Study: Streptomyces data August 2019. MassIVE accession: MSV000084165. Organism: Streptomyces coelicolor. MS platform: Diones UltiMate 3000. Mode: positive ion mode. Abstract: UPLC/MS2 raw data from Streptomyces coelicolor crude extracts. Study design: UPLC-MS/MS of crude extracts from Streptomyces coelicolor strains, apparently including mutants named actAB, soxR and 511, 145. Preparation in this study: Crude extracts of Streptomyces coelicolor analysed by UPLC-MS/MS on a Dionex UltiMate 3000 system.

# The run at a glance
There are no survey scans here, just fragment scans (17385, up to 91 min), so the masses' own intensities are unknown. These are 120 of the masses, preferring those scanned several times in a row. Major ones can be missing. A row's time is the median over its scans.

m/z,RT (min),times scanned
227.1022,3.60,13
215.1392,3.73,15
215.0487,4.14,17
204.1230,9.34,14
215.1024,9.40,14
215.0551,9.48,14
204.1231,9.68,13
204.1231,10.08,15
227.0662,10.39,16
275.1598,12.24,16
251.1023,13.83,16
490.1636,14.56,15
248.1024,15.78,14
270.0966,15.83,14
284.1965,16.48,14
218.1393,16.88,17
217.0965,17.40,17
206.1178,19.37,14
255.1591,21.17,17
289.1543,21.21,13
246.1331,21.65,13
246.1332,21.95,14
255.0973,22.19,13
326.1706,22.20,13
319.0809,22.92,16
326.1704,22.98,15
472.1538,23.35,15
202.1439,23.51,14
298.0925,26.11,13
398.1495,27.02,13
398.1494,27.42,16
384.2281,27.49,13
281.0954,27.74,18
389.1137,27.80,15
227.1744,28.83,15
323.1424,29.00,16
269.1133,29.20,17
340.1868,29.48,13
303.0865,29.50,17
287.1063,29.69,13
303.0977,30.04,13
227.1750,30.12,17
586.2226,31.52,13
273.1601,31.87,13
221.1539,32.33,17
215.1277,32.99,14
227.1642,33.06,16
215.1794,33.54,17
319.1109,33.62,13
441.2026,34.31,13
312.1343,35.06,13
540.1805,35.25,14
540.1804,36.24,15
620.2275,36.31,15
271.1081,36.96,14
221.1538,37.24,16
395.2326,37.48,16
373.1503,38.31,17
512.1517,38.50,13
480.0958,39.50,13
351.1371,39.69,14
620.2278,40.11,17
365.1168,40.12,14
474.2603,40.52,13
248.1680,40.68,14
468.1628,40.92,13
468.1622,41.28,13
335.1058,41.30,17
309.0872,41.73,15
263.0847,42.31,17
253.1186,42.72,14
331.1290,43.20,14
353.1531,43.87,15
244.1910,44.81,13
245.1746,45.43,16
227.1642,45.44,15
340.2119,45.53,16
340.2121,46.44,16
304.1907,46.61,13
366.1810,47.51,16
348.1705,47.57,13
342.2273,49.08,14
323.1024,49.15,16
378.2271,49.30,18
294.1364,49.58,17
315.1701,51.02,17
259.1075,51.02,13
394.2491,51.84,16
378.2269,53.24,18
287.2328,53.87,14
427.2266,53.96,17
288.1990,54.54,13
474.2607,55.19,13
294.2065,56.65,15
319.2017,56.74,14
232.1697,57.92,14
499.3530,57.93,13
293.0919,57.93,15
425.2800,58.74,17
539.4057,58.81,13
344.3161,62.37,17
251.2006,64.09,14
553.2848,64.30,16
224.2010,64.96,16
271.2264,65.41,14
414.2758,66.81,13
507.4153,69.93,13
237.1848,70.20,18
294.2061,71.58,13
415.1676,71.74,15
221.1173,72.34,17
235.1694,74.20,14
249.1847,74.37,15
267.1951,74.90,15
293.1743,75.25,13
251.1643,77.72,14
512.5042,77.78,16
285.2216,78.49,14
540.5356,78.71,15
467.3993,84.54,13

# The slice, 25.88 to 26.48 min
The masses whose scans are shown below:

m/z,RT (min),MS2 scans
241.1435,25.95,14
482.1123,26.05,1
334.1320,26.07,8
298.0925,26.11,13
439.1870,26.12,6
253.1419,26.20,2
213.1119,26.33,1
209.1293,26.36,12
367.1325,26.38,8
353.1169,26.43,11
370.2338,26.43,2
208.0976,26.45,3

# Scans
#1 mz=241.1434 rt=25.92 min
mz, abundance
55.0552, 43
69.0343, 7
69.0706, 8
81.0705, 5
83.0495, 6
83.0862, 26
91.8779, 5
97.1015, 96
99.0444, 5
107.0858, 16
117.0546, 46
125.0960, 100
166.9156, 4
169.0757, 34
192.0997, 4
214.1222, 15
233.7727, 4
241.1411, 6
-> Ion formula probably C13H21O4+. (p = 0.84).
Fragment ions: 55.0552 C4H7+; 69.0343 C4H5O+; 69.0706 C5H9+; 81.0705 C6H9+; 83.0495 C5H7O+; 83.0862 C6H11+; 97.1015 C7H13+; 99.0444 C5H7O2+; 107.0858 C8H11+; 117.0546 C5H9O3+; 125.0960 C8H13O+; 241.1411 C13H21O4+ precursor

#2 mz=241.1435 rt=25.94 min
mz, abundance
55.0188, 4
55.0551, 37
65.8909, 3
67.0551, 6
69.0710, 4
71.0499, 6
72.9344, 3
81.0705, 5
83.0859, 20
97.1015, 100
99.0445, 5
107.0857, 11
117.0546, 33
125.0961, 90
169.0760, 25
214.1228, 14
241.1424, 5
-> Ion formula probably C13H21O4+. (p = 0.84).
Fragment ions: 55.0551 C4H7+; 67.0551 C5H7+; 71.0499 C4H7O+; 81.0705 C6H9+; 83.0859 C6H11+; 97.1015 C7H13+; 99.0445 C5H7O2+; 107.0857 C8H11+; 117.0546 C5H9O3+; 125.0961 C8H13O+; 241.1424 C13H21O4+ precursor

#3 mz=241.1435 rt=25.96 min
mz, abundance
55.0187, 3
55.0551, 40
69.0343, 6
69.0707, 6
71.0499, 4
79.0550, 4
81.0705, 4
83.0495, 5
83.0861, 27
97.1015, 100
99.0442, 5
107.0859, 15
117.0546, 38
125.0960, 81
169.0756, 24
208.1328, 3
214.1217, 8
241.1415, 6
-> Ion formula probably C13H21O4+. (p = 0.84).
Fragment ions: 55.0551 C4H7+; 69.0343 C4H5O+; 69.0707 C5H9+; 83.0495 C5H7O+; 83.0861 C6H11+; 97.1015 C7H13+; 99.0442 C5H7O2+; 107.0859 C8H11+; 117.0546 C5H9O3+; 125.0960 C8H13O+; 241.1415 C13H21O4+ precursor

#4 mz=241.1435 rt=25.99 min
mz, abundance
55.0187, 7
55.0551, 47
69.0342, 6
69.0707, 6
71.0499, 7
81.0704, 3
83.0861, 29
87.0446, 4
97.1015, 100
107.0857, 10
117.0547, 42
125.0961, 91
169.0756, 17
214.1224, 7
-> Ion formula probably C13H21O4+. (p = 0.84).
Fragment ions: 55.0187 C3H3O+; 55.0551 C4H7+; 69.0342 C4H5O+; 69.0707 C5H9+; 71.0499 C4H7O+; 83.0861 C6H11+; 97.1015 C7H13+; 107.0857 C8H11+; 117.0547 C5H9O3+; 125.0961 C8H13O+

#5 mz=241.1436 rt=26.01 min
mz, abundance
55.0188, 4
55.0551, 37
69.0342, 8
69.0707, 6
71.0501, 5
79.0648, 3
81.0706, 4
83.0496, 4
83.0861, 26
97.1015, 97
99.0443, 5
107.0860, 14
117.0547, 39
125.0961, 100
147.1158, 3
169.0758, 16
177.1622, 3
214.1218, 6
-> Ion formula probably C13H21O4+. (p = 0.84).
Fragment ions: 55.0188 C3H3O+; 55.0551 C4H7+; 69.0342 C4H5O+; 69.0707 C5H9+; 71.0501 C4H7O+; 83.0861 C6H11+; 97.1015 C7H13+; 99.0443 C5H7O2+; 107.0860 C8H11+; 117.0547 C5H9O3+; 125.0961 C8H13O+

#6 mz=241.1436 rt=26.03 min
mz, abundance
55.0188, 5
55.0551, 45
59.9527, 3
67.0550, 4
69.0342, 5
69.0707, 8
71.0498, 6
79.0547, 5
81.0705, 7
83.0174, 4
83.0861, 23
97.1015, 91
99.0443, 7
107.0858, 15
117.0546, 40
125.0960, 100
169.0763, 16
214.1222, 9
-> Ion formula probably C13H21O4+. (p = 0.84).
Fragment ions: 55.0188 C3H3O+; 55.0551 C4H7+; 67.0550 C5H7+; 69.0342 C4H5O+; 69.0707 C5H9+; 71.0498 C4H7O+; 79.0547 C6H7+; 81.0705 C6H9+; 83.0861 C6H11+; 97.1015 C7H13+; 99.0443 C5H7O2+; 107.0858 C8H11+; 117.0546 C5H9O3+; 125.0960 C8H13O+

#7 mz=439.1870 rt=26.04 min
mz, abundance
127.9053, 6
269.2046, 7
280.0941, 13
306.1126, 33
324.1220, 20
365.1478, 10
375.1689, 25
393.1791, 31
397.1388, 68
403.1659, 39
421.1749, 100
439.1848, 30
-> Ion formula probably C24H27N2O6+. (p = 0.57).
Fragment ions: 306.1126 C19H16NO3+; 324.1220 C19H18NO4+; 365.1478 C21H21N2O4+ (C3H6O2 lost); 375.1689 C23H23N2O3+ (CH2O2 + H2O lost); 393.1791 C23H25N2O4+ (CH2O2 lost); 397.1388 C21H21N2O6+ (C3H6 lost); 403.1659 C24H23N2O4+ (2 H2O lost); 421.1749 C24H25N2O5+ (H2O lost); 439.1848 C24H27N2O6+ precursor

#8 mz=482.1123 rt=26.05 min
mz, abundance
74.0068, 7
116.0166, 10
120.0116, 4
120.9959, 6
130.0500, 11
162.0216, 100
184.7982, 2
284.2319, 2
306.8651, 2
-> Tentative formulas, best first: C21H24NO10S+, score 0.42. Fragments with one fitting formula: 130.0500 C5H8NO3+.

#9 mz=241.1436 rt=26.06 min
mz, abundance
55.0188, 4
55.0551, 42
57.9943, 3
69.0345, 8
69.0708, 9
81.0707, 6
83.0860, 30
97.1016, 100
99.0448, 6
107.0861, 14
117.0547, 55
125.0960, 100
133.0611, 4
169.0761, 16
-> Ion formula probably C13H21O4+. (p = 0.84).
Fragment ions: 55.0188 C3H3O+; 55.0551 C4H7+; 69.0345 C4H5O+; 69.0708 C5H9+; 81.0707 C6H9+; 83.0860 C6H11+; 97.1016 C7H13+; 99.0448 C5H7O2+; 107.0861 C8H11+; 117.0547 C5H9O3+; 125.0960 C8H13O+

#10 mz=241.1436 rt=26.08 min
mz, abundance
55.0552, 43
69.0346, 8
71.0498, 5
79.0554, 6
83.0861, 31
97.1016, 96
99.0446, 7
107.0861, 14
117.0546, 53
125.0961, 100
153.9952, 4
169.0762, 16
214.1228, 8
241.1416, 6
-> Ion formula probably C13H21O4+. (p = 0.84).
Fragment ions: 55.0552 C4H7+; 69.0346 C4H5O+; 71.0498 C4H7O+; 79.0554 C6H7+; 83.0861 C6H11+; 97.1016 C7H13+; 99.0446 C5H7O2+; 107.0861 C8H11+; 117.0546 C5H9O3+; 125.0961 C8H13O+; 241.1416 C13H21O4+ precursor

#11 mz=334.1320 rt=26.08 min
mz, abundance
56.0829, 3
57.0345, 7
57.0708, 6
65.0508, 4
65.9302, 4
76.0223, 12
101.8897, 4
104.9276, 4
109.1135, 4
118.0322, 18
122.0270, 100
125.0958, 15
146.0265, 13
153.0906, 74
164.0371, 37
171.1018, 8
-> Likely formula C14H23NO6S ([M+H]+, ion C14H24NO6S+). (p = 0.97). Class: Carboxylic acids and derivatives.
Fragment ions: 57.0345 C3H5O+; 57.0708 C4H9+; 76.0223 C2H6NS+; 118.0322 C4H8NOS+; 122.0270 C3H8NO2S+; 125.0958 C8H13O+; 146.0265 C5H8NO2S+; 153.0906 C9H13O2+; 164.0371 C5H10NO3S+; 171.1018 C9H15O3+

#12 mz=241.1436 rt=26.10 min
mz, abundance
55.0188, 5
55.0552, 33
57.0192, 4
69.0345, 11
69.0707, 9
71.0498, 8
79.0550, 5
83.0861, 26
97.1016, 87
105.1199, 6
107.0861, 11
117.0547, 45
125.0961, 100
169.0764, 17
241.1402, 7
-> Ion formula probably C13H21O4+. (p = 0.84).
Fragment ions: 55.0188 C3H3O+; 55.0552 C4H7+; 69.0345 C4H5O+; 69.0707 C5H9+; 71.0498 C4H7O+; 79.0550 C6H7+; 83.0861 C6H11+; 97.1016 C7H13+; 107.0861 C8H11+; 117.0547 C5H9O3+; 125.0961 C8H13O+; 241.1402 C13H21O4+ precursor

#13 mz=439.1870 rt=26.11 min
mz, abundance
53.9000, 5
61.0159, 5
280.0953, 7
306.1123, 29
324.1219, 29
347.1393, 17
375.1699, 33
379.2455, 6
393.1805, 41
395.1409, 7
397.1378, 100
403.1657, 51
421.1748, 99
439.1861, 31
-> Ion formula probably C24H27N2O6+. (p = 0.57).
Fragment ions: 280.0953 C17H14NO3+; 306.1123 C19H16NO3+; 324.1219 C19H18NO4+; 347.1393 C21H19N2O3+ (C3H8O3 lost); 375.1699 C23H23N2O3+ (CH2O2 + H2O lost); 393.1805 C23H25N2O4+ (CH2O2 lost); 397.1378 C21H21N2O6+ (C3H6 lost); 403.1657 C24H23N2O4+ (2 H2O lost); 421.1748 C24H25N2O5+ (H2O lost); 439.1861 C24H27N2O6+ precursor

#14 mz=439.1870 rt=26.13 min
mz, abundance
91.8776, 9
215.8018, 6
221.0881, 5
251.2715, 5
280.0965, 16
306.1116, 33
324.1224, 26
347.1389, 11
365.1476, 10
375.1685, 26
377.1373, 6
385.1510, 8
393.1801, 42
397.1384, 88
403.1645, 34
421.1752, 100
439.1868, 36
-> Ion formula probably C24H27N2O6+. (p = 0.57).
Fragment ions: 280.0965 C17H14NO3+; 306.1116 C19H16NO3+; 324.1224 C19H18NO4+; 347.1389 C21H19N2O3+ (C3H8O3 lost); 365.1476 C21H21N2O4+ (C3H6O2 lost); 375.1685 C23H23N2O3+ (CH2O2 + H2O lost); 377.1373 C23H21O5+ (CH6N2O lost); 393.1801 C23H25N2O4+ (CH2O2 lost); 397.1384 C21H21N2O6+ (C3H6 lost); 403.1645 C24H23N2O4+ (2 H2O lost); 421.1752 C24H25N2O5+ (H2O lost); 439.1868 C24H27N2O6+ precursor

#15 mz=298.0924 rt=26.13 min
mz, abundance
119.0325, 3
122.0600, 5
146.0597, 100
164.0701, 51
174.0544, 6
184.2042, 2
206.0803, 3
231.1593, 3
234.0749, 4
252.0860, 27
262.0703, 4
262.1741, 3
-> Likely formula C13H15NO7 ([M+H]+, ion C13H16NO7+). (p = 0.97).
Chance of each structure for C13H15NO7 [M+H]+: O=C(O)CC(NC(Cc1ccc(O)cc1)C(=O)O)C(=O)O: 0.15; O=C(O)CC(O)C(=O)NC(Cc1ccc(O)cc1)C(=O)O: 0.04; none of these: 0.81
Fragment ions: 122.0600 C7H8NO+; 146.0597 C9H8NO+; 164.0701 C9H10NO2+; 174.0544 C10H8NO2+; 234.0749 C12H12NO4+ (CH2O2 + H2O lost); 252.0860 C12H14NO5+ (CH2O2 lost); 262.0703 C13H12NO5+ (2 H2O lost)

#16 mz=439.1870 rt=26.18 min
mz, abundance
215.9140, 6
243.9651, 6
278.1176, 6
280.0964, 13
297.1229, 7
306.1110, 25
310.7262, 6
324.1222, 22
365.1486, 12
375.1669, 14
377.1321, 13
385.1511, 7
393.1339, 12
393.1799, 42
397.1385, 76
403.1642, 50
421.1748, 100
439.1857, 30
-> Ion formula probably C24H27N2O6+. (p = 0.57).
Fragment ions: 278.1176 C18H16NO2+; 280.0964 C17H14NO3+; 297.1229 C17H17N2O3+; 306.1110 C19H16NO3+; 324.1222 C19H18NO4+; 365.1486 C21H21N2O4+ (C3H6O2 lost); 393.1339 C23H21O6+ (CH6N2 lost); 393.1799 C23H25N2O4+ (CH2O2 lost); 397.1385 C21H21N2O6+ (C3H6 lost); 403.1642 C24H23N2O4+ (2 H2O lost); 421.1748 C24H25N2O5+ (H2O lost); 439.1857 C24H27N2O6+ precursor

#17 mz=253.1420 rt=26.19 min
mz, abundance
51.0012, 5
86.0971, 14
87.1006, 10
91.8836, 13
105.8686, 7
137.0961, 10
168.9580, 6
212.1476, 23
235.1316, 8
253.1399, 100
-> Mass differences fit H2O to 235.1316. Fragments with one fitting formula: 86.0971 C5H12N+.

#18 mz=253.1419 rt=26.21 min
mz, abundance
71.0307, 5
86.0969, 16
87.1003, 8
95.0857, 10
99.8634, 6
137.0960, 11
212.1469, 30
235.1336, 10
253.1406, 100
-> Fragments with one fitting formula: 95.0857 C7H11+, 86.0969 C5H12N+.

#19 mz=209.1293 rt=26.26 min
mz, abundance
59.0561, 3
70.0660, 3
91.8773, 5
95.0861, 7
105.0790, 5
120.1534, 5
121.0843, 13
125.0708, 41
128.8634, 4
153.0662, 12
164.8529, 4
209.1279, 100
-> Ion formula C11H17N2O2+; adduct and structure open. A better scan would help confirm this. (p = 0.95).
Fragment ions: 70.0660 C4H8N+; 95.0861 C7H11+; 125.0708 C6H9N2O+ (C5H8O lost); 153.0662 C7H9N2O2+ (C4H8 lost); 209.1279 C11H17N2O2+ precursor

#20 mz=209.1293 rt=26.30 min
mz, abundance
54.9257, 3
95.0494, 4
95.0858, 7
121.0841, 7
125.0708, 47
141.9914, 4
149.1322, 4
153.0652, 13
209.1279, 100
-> Ion formula C11H17N2O2+; adduct and structure open. A better scan would help confirm this. (p = 0.96).
Fragment ions: 95.0494 C6H7O+; 95.0858 C7H11+; 125.0708 C6H9N2O+ (C5H8O lost); 153.0652 C7H9N2O2+ (C4H8 lost); 209.1279 C11H17N2O2+ precursor

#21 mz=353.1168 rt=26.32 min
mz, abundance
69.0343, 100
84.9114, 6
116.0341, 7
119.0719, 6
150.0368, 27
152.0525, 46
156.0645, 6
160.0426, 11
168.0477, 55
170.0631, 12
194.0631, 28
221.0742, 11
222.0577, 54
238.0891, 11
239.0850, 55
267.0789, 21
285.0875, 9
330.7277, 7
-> Likely formula C16H20N2O5S ([M+H]+, ion C16H21N2O5S+). (p = 0.76).
Fragment ions: 69.0343 C4H5O+; 116.0341 C4H6NO3+; 150.0368 C8H8NS+; 152.0525 C8H10NS+; 156.0645 C7H10NO3+; 160.0426 C6H10NO2S+; 168.0477 C8H10NOS+; 170.0631 C8H12NOS+; 194.0631 C10H12NOS+; 221.0742 C11H13N2OS+; 222.0577 C11H12NO2S+; 238.0891 C12H16NO2S+; 239.0850 C11H15N2O2S+; 267.0789 C12H15N2O3S+ (C4H6O2 lost)

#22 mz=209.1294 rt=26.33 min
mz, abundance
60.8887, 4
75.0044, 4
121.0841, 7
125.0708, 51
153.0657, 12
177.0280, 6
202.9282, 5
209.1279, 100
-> Ion formula C11H17N2O2+; adduct and structure open. A better scan would help confirm this. (p = 0.94).
Fragment ions: 125.0708 C6H9N2O+ (C5H8O lost); 153.0657 C7H9N2O2+ (C4H8 lost); 209.1279 C11H17N2O2+ precursor

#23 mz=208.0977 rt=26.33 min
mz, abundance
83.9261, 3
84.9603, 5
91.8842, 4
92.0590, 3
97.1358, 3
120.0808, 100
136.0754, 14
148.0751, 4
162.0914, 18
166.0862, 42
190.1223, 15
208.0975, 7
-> [M+H]+ of C11H13NO3; probably N-acetylphenylalanine, CC(=O)NC(Cc1ccccc1)C(=O)O or a near isomer. (p = 0.75). Class: Carboxylic acids and derivatives.
Chance of each structure for C11H13NO3 [M+H]+: N-acetylphenylalanine, CC(=O)NC(Cc1ccccc1)C(=O)O: 0.46; none of these: 0.54
Fragment ions: 120.0808 C8H10N+ (C3H4O3 lost); 136.0754 C8H10NO+ (C3H4O2 lost); 148.0751 C9H10NO+ (C2H4O2 lost); 162.0914 C10H12NO+ (CH2O2 lost); 166.0862 C9H12NO2+ (C2H2O lost); 208.0975 C11H14NO3+ precursor

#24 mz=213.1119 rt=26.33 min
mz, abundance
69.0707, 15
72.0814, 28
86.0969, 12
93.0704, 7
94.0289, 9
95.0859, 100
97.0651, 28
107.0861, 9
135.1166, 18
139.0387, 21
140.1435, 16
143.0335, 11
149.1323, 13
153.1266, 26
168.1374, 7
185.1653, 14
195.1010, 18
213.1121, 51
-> Mass differences fit H2O to 195.1010. Fragments with one fitting formula: 135.1166 C10H15+, 107.0861 C8H11+, 95.0859 C7H11+, 93.0704 C7H9+, 72.0814 C4H10N+, 69.0707 C5H9+.

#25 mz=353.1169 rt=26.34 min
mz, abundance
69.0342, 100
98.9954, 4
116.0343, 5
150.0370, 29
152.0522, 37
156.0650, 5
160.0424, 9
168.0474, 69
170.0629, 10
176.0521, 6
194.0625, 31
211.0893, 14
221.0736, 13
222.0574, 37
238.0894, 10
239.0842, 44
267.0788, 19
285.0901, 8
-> Likely formula C16H20N2O5S ([M+H]+, ion C16H21N2O5S+). (p = 0.77).
Fragment ions: 69.0342 C4H5O+; 116.0343 C4H6NO3+; 150.0370 C8H8NS+; 152.0522 C8H10NS+; 156.0650 C7H10NO3+; 160.0424 C6H10NO2S+; 168.0474 C8H10NOS+; 170.0629 C8H12NOS+; 176.0521 C10H10NS+; 194.0625 C10H12NOS+; 211.0893 C10H15N2OS+; 221.0736 C11H13N2OS+; 222.0574 C11H12NO2S+; 238.0894 C12H16NO2S+; 239.0842 C11H15N2O2S+; 267.0788 C12H15N2O3S+ (C4H6O2 lost); 285.0901 C12H17N2O4S+ (C4H4O lost)

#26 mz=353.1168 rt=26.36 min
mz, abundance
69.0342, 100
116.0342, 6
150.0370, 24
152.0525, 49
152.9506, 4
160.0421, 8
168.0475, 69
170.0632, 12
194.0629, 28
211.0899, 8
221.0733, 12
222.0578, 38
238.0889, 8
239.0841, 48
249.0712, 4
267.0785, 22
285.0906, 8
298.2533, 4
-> Likely formula C16H20N2O5S ([M+H]+, ion C16H21N2O5S+). (p = 0.77).
Fragment ions: 69.0342 C4H5O+; 116.0342 C4H6NO3+; 150.0370 C8H8NS+; 152.0525 C8H10NS+; 160.0421 C6H10NO2S+; 168.0475 C8H10NOS+; 170.0632 C8H12NOS+; 194.0629 C10H12NOS+; 211.0899 C10H15N2OS+; 221.0733 C11H13N2OS+; 222.0578 C11H12NO2S+; 238.0889 C12H16NO2S+; 239.0841 C11H15N2O2S+; 267.0785 C12H15N2O3S+ (C4H6O2 lost); 285.0906 C12H17N2O4S+ (C4H4O lost)

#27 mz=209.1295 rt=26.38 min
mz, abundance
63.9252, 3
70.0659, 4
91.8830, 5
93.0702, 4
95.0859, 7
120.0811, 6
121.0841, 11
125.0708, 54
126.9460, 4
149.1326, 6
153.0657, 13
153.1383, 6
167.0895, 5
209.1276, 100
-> Ion formula C11H17N2O2+; adduct and structure open. A better scan would help confirm this. (p = 0.95).
Fragment ions: 70.0659 C4H8N+; 93.0702 C7H9+; 95.0859 C7H11+; 120.0811 C8H10N+ (C3H7NO2 lost); 125.0708 C6H9N2O+ (C5H8O lost); 153.0657 C7H9N2O2+ (C4H8 lost); 153.1383 C9H17N2+ (C2O2 lost); 209.1276 C11H17N2O2+ precursor

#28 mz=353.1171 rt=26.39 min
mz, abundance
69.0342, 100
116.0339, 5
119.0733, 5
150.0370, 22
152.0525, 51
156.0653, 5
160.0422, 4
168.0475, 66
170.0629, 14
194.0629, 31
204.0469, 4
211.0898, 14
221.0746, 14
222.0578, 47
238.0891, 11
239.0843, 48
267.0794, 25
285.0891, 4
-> Likely formula C16H20N2O5S ([M+H]+, ion C16H21N2O5S+). (p = 0.77).
Fragment ions: 69.0342 C4H5O+; 116.0339 C4H6NO3+; 150.0370 C8H8NS+; 152.0525 C8H10NS+; 156.0653 C7H10NO3+; 160.0422 C6H10NO2S+; 168.0475 C8H10NOS+; 170.0629 C8H12NOS+; 194.0629 C10H12NOS+; 211.0898 C10H15N2OS+; 221.0746 C11H13N2OS+; 222.0578 C11H12NO2S+; 238.0891 C12H16NO2S+; 239.0843 C11H15N2O2S+; 267.0794 C12H15N2O3S+ (C4H6O2 lost)

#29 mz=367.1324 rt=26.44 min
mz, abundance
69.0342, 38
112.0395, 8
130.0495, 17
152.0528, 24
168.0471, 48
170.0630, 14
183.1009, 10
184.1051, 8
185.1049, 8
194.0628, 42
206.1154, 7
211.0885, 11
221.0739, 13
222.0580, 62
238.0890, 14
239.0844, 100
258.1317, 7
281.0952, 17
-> Likely formula C17H22N2O5S ([M+H]+, ion C17H23N2O5S+). (p = 0.92). Class: Carboxylic acids and derivatives.
Fragment ions: 69.0342 C4H5O+; 112.0395 C5H6NO2+; 130.0495 C5H8NO3+; 152.0528 C8H10NS+; 168.0471 C8H10NOS+; 170.0630 C8H12NOS+; 183.1009 C10H15O3+; 194.0628 C10H12NOS+; 211.0885 C10H15N2OS+; 221.0739 C11H13N2OS+; 222.0580 C11H12NO2S+; 238.0890 C12H16NO2S+; 239.0844 C11H15N2O2S+; 281.0952 C13H17N2O3S+ (C4H6O2 lost)

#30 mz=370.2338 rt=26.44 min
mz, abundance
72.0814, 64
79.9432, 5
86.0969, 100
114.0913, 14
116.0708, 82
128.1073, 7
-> Likely formula C18H31N3O5 ([M+H]+, ion C18H32N3O5+). (p = 0.98). Class: Carboxylic acids and derivatives.
Fragment ions: 72.0814 C4H10N+; 86.0969 C5H12N+; 114.0913 C6H12NO+; 116.0708 C5H10NO2+; 128.1073 C7H14NO+

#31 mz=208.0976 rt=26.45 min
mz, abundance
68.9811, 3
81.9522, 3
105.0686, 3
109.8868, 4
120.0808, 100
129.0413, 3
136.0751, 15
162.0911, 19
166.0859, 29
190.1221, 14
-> [M+H]+ of C11H13NO3; probably N-acetylphenylalanine, CC(=O)NC(Cc1ccccc1)C(=O)O or a near isomer. (p = 0.74). Class: Carboxylic acids and derivatives.
Chance of each structure for C11H13NO3 [M+H]+: N-acetylphenylalanine, CC(=O)NC(Cc1ccccc1)C(=O)O: 0.46; none of these: 0.54
Fragment ions: 120.0808 C8H10N+ (C3H4O3 lost); 136.0751 C8H10NO+ (C3H4O2 lost); 162.0911 C10H12NO+ (CH2O2 lost); 166.0859 C9H12NO2+ (C2H2O lost)

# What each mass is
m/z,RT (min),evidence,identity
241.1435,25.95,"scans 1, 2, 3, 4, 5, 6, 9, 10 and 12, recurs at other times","tentatively C13H21O4+ (perhaps background, or a peak's tail)"
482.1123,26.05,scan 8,unlabelled
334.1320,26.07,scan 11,probably C14H23NO6S [M+H]+
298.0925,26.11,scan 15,probably C13H15NO7 [M+H]+
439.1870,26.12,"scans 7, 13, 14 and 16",tentatively C24H27N2O6+
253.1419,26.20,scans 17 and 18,unlabelled
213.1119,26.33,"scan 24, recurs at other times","unlabelled (perhaps background, or a peak's tail)"
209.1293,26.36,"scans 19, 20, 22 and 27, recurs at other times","probably C11H17N2O2+ (perhaps background, or a peak's tail)"
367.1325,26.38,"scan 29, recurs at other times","probably C17H22N2O5S [M+H]+ (perhaps background, or a peak's tail)"
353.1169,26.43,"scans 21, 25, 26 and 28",probably C16H20N2O5S [M+H]+
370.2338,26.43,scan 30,probably C18H31N3O5 [M+H]+
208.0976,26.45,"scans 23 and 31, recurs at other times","likely N-acetylphenylalanine or an isomer, C11H13NO3 [M+H]+ (perhaps background, or a peak's tail)"